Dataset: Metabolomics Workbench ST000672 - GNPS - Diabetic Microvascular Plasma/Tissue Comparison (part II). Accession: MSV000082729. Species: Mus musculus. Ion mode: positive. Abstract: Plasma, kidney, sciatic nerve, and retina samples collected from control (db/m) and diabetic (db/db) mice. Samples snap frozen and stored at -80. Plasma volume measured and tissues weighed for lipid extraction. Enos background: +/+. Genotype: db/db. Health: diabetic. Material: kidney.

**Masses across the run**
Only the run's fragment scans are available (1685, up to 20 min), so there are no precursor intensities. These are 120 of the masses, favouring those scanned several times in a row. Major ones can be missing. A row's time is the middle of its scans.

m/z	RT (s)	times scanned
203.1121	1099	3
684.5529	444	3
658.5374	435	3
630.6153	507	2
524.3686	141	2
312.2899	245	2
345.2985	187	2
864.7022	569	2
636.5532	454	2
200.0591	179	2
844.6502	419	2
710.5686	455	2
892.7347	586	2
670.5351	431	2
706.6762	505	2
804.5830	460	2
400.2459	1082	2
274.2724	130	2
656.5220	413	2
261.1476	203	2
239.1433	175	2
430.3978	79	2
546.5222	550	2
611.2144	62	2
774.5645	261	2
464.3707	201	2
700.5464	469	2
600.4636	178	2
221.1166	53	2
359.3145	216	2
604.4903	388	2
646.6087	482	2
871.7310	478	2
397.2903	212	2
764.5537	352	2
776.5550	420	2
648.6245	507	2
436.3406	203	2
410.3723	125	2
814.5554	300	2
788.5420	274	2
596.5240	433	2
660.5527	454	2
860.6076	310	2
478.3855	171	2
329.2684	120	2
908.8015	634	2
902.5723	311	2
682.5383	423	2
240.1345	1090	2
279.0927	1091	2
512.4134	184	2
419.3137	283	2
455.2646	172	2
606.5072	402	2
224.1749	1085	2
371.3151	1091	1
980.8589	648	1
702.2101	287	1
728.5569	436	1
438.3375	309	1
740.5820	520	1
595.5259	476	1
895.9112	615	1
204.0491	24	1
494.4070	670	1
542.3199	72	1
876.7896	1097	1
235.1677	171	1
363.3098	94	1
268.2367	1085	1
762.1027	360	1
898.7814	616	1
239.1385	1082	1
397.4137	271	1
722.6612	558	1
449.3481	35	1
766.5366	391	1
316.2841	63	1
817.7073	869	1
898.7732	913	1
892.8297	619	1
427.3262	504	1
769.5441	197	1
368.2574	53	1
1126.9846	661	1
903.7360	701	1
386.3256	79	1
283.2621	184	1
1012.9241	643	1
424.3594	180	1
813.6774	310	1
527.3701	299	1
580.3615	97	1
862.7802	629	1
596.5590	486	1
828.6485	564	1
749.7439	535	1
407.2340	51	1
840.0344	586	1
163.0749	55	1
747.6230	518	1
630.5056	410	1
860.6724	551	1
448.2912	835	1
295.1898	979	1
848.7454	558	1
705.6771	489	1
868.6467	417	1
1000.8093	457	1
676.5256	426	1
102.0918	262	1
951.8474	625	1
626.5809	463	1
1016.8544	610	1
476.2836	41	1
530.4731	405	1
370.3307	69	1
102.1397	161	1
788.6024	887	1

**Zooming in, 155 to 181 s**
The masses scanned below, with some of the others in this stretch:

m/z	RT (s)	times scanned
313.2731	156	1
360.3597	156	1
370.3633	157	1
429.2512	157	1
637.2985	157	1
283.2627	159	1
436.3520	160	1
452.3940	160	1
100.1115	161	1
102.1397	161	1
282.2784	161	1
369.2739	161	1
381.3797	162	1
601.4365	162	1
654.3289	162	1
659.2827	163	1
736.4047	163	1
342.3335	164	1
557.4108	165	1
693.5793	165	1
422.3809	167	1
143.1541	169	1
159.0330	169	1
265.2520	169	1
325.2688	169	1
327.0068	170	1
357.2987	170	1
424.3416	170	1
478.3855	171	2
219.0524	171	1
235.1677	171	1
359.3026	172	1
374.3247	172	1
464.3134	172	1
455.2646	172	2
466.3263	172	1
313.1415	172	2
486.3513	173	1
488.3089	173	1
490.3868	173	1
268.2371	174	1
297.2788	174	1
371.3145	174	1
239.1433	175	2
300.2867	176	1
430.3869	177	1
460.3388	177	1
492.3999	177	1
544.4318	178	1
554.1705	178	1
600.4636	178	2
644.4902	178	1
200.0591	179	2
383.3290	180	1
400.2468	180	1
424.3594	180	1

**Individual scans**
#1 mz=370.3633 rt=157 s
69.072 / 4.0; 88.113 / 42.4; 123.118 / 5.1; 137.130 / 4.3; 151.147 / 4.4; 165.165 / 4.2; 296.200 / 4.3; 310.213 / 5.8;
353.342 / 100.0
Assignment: Composition C23H48NO2+; not identified further. (p = 0.99).
Peak formulas, by exact mass: m/z 123.118 C9H15+; m/z 151.147 C11H19+; m/z 165.165 C12H21+; m/z 353.342 C23H45O2+

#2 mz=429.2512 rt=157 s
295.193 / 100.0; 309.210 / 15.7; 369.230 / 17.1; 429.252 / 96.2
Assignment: Tentative formulas, best first: C20H37N4O4S+ 0.19. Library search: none.

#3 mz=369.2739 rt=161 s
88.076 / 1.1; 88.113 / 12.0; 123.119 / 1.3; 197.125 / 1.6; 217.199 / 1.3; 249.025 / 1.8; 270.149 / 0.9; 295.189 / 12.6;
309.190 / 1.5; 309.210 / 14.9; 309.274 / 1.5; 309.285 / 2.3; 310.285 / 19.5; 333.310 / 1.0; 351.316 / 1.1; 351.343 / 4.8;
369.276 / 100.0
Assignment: Small ions: 88.113 C5H14N+, 88.076 C4H10NO+. No confident formula. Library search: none.

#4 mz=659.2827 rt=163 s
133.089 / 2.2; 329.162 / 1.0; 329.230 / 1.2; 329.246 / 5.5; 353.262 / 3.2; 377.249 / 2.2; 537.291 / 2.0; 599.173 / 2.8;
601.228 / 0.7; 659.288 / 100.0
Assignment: Tentatively CC(C)(C)c1ccc(OP2(=O)OCC3(CO2)COP(=O)(Oc2ccc(C(C)(C)C)cc2C(C)(C)C)OC3)c(C(C)(C)C)c1 (C33H50O8P2, [M+Na]+). This ion alone may not settle the call. (p = 0.55).
Peak formulas, by exact mass: m/z 537.291 C29H47O5P2+; m/z 659.288 C33H50NaO8P2+ (precursor)

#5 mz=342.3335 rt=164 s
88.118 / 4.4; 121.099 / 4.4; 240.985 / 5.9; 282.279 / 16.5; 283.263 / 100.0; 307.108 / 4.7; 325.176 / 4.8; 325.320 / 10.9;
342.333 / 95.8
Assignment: Tentative formulas, best first: C21H44NO2+ 0.15. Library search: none.

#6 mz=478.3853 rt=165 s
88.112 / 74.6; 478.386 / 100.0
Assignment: Composition C29H52NO4+; not identified further. (p = 0.97).
Peak formulas, by exact mass: m/z 88.112 C5H14N+; m/z 478.386 C29H52NO4+ (precursor)

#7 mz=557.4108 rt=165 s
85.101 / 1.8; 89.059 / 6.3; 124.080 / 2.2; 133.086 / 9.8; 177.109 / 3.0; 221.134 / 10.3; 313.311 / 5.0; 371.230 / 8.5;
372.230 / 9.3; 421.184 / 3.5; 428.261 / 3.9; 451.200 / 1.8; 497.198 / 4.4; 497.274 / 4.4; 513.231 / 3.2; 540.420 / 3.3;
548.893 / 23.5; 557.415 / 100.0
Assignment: Small ions: 89.059 C4H9O2+, 85.101 C6H13+. No confident formula. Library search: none.

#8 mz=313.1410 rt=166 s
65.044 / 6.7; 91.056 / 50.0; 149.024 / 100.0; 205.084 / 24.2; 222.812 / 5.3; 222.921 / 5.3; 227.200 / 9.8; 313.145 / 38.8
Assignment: Likely Benzyl butyl phthalate, CCCCOC(=O)c1ccccc1C(=O)OCc1ccccc1 or a close isomer (C19H20O4, [M+H]+). (p = 0.75). Class: Benzene and substituted derivatives. A better scan would help confirm this.
Peak formulas, by exact mass: m/z 149.024 C8H5O3+; m/z 313.145 C19H21O4+ (precursor)

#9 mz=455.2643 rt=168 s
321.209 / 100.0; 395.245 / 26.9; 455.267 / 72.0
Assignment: Tentative composition C28H36N2NaO2+. This ion alone may not settle the call. (p = 0.65).
Peak formulas, by exact mass: m/z 321.209 C22H27NO+•; m/z 395.245 C26H32N2Na+; m/z 455.267 C28H36N2NaO2+ (precursor)

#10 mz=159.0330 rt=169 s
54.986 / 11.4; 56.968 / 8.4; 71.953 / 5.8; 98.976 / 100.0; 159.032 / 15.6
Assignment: Likely inorganic or metal-containing ion. (p = 0.80)

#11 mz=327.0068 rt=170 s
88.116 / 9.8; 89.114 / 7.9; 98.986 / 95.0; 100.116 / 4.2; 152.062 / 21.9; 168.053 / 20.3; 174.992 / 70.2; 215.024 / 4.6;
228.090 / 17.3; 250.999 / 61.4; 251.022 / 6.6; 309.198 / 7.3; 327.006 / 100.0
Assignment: Tentative composition C9H19Cl3O4P+. A better scan would help confirm this.

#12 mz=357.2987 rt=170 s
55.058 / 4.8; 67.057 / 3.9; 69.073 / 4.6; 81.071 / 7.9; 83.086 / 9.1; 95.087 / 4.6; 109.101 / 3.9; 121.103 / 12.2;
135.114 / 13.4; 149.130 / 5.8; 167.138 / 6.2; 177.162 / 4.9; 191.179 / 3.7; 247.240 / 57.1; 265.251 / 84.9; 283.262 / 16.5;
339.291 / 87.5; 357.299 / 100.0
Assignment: Lipid MG 18:1 (C21H40O4, [M+H]+), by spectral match.
Peak formulas, by exact mass: m/z 83.086 C6H11+; m/z 109.101 C8H13+; m/z 191.179 C14H23+; m/z 265.251 C18H33O+; m/z 283.262 C18H35O2+; m/z 339.291 C21H39O3+; m/z 357.299 C21H41O4+ (precursor)

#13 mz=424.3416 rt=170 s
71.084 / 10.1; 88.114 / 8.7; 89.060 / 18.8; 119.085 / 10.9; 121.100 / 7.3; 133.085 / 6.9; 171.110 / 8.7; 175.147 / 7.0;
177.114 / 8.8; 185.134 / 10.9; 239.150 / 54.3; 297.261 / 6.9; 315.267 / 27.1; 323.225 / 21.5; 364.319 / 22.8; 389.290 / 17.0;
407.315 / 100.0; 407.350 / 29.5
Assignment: Small ions: 119.085 C9H11+, 89.060 C4H9O2+. No confident formula. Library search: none.

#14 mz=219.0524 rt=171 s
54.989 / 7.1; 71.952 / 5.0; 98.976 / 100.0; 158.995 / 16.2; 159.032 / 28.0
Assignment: Likely metal adduct ion. (p = 0.60)

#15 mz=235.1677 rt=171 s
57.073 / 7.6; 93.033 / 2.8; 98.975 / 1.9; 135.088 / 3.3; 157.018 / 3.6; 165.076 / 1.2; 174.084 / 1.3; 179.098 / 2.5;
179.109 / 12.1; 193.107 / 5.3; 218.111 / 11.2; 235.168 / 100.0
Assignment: Tentative composition C15H23O2+. A better scan would help confirm this.

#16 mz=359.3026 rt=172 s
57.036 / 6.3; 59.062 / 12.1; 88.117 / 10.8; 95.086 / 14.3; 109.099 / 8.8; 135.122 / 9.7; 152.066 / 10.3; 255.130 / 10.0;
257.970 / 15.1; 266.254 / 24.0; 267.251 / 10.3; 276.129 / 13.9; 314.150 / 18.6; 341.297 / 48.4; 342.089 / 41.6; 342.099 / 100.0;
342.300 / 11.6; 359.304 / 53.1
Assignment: Small ions: 95.086 C7H11+. No confident formula. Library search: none.

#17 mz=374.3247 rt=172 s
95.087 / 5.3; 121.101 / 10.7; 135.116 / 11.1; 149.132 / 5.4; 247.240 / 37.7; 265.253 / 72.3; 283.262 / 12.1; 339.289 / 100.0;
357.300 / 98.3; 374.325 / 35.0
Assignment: Elutes with scan 12, and the two masses fit one molecule, C21H40O4, as [M+H]+ there and [M+NH4]+ here. Lipid MG 18:1 (C21H40O4, [M+NH4]+); chains and positions are not fixed. (p = 0.91).
Peak formulas, by exact mass: m/z 121.101 C9H13+; m/z 135.116 C10H15+; m/z 149.132 C11H17+; m/z 265.253 C18H33O+; m/z 283.262 C18H35O2+; m/z 339.289 C21H39O3+; m/z 357.300 C21H41O4+; m/z 374.325 C21H44NO4+ (precursor)

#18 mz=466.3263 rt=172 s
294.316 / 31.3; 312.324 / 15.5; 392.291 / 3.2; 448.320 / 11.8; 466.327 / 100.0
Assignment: C23H49NO6P+; most likely C23H48NO6P as [M+H]+. No structure assigned. (p = 0.98). Class: Glycerophospholipids.
Peak formulas, by exact mass: m/z 294.316 C20H40N+; m/z 312.324 C20H42NO+; m/z 392.291 C20H43NO4P+; m/z 448.320 C23H47NO5P+; m/z 466.327 C23H49NO6P+ (precursor)

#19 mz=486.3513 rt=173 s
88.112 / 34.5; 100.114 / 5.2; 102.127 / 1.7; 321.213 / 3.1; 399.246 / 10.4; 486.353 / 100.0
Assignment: Tentative composition C28H49NNaO4+. This ion alone may not settle the call. (p = 0.65).
Peak formulas, by exact mass: m/z 88.112 C5H14N+; m/z 102.127 C6H16N+; m/z 486.353 C28H49NNaO4+ (precursor)

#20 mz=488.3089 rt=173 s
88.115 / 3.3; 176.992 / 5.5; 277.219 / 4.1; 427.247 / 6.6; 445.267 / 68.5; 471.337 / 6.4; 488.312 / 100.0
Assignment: Comes out with scan 18, and together they fit one molecule, C23H48NO6P, as [M+H]+ there and [M+Na]+ here. The ion is then C23H48NNaO6P+.
Peak formulas, by exact mass: m/z 176.992 C3H7NaO5P+; m/z 445.267 C21H43NaO6P+; m/z 488.312 C23H48NNaO6P+ (precursor)

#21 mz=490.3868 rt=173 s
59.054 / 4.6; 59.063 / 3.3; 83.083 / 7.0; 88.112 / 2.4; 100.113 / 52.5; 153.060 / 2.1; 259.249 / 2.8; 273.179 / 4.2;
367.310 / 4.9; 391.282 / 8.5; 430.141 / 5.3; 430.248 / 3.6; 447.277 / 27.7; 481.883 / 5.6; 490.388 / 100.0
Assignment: Tentative composition C30H52NO4+. A better scan would help confirm this. (p = 0.72).
Peak formulas, by exact mass: m/z 88.112 C5H14N+; m/z 100.113 C6H14N+; m/z 391.282 C24H39O4+; m/z 490.388 C30H52NO4+ (precursor)

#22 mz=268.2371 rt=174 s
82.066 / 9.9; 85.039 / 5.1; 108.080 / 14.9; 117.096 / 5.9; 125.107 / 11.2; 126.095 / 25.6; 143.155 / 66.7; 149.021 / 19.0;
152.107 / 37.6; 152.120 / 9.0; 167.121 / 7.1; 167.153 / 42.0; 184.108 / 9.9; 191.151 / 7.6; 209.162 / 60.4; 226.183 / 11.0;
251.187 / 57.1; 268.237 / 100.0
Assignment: Tentative composition C15H30N3O+. This ion alone may not settle the call.

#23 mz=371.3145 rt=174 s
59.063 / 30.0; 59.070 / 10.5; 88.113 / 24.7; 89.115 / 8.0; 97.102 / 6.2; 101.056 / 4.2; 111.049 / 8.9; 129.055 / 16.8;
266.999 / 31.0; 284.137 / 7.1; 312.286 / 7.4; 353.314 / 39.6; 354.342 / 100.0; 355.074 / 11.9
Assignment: Likely siloxane background ion. A better scan would help confirm this. (p = 0.93)

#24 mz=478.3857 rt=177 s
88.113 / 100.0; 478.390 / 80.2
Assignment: Tentative composition C29H52NO4+. A better scan would help confirm this. (p = 0.85).
Peak formulas, by exact mass: m/z 88.113 C5H14N+; m/z 478.390 C29H52NO4+ (precursor)

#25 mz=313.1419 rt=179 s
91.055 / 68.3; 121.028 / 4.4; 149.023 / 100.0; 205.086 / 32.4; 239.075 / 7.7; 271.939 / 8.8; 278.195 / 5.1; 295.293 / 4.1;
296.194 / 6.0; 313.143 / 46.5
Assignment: Likely Benzyl butyl phthalate, CCCCOC(=O)c1ccccc1C(=O)OCc1ccccc1 or a close isomer (C19H20O4, [M+H]+). (p = 0.83). Class: Benzene and substituted derivatives. A better scan would help confirm this.
Peak formulas, by exact mass: m/z 121.028 C7H5O2+; m/z 149.023 C8H5O3+; m/z 205.086 C12H13O3+; m/z 313.143 C19H21O4+ (precursor)

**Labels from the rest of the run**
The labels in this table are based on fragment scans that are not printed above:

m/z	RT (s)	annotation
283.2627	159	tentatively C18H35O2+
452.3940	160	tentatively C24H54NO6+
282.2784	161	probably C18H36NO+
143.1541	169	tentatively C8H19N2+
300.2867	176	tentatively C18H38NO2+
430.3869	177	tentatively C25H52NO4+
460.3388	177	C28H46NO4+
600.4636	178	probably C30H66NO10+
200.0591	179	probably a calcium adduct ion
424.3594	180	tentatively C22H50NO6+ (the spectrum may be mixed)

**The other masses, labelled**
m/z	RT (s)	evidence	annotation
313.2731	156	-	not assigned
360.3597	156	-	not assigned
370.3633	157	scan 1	C23H48NO2+
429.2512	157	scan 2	not assigned
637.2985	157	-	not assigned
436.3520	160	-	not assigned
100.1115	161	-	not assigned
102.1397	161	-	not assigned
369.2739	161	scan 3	not assigned
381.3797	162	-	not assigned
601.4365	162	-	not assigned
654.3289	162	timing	probably [M+NH4]+ of the molecule that gives 659.2827 (C33H50O8P2), usually a lab contaminant
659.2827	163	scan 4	tentatively CC(C)(C)c1ccc(OP2(=O)OCC3(CO2)COP(=O)(Oc2ccc(C(C)(C)C)cc2C(C)(C)C)OC3)c(C(C)(C)C)c1, C33H50O8P2 [M+Na]+, usually a lab contaminant
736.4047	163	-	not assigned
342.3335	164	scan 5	not assigned
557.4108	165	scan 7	not assigned
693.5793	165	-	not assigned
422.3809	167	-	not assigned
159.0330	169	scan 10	probably an inorganic or metal-containing ion
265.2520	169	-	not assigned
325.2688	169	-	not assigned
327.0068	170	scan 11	tentatively C9H19Cl3O4P+
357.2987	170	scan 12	putatively MG 18:1, C21H40O4 [M+H]+
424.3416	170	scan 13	not assigned
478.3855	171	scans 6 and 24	C29H52NO4+
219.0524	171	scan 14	probably a metal adduct ion
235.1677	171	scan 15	tentatively C15H23O2+
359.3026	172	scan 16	not assigned
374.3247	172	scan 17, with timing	probably [M+NH4]+ of the molecule that gives 357.2987 (putatively MG 18:1)
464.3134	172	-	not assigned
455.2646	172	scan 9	tentatively C28H36N2NaO2+
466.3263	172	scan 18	probably C23H48NO6P [M+H]+
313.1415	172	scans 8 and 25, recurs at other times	likely Benzyl butyl phthalate or an isomer, C19H20O4 [M+H]+, usually a lab contaminant (perhaps background, or a peak's tail)
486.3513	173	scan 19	tentatively C28H49NNaO4+
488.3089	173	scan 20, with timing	probably [M+Na]+ of the molecule that gives 466.3263 (C23H48NO6P)
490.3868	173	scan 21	tentatively C30H52NO4+
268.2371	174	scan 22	tentatively C15H30N3O+
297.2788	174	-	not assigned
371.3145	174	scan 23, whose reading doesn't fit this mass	not assigned
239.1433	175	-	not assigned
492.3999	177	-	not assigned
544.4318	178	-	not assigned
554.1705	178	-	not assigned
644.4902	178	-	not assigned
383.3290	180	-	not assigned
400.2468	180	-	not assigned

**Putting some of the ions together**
- At 163 s, 2 masses probably come from one molecule, tentatively CC(C)(C)c1ccc(OP2(=O)OCC3(CO2)COP(=O)(Oc2ccc(C(C)(C)C)cc2C(C)(C)C)OC3)c(C(C)(C)C)c1 (C33H50O8P2), usually a lab contaminant: 659.2827 [M+Na]+ and 654.3289 [M+NH4]+.
- At 170 s, 2 masses probably come from one molecule, putatively MG 18:1 (C21H40O4): 357.2987 [M+H]+ and 374.3247 [M+NH4]+.
- At 172 s, 2 masses probably come from one molecule, C23H48NO6P: 466.3263 [M+H]+ and 488.3089 [M+Na]+.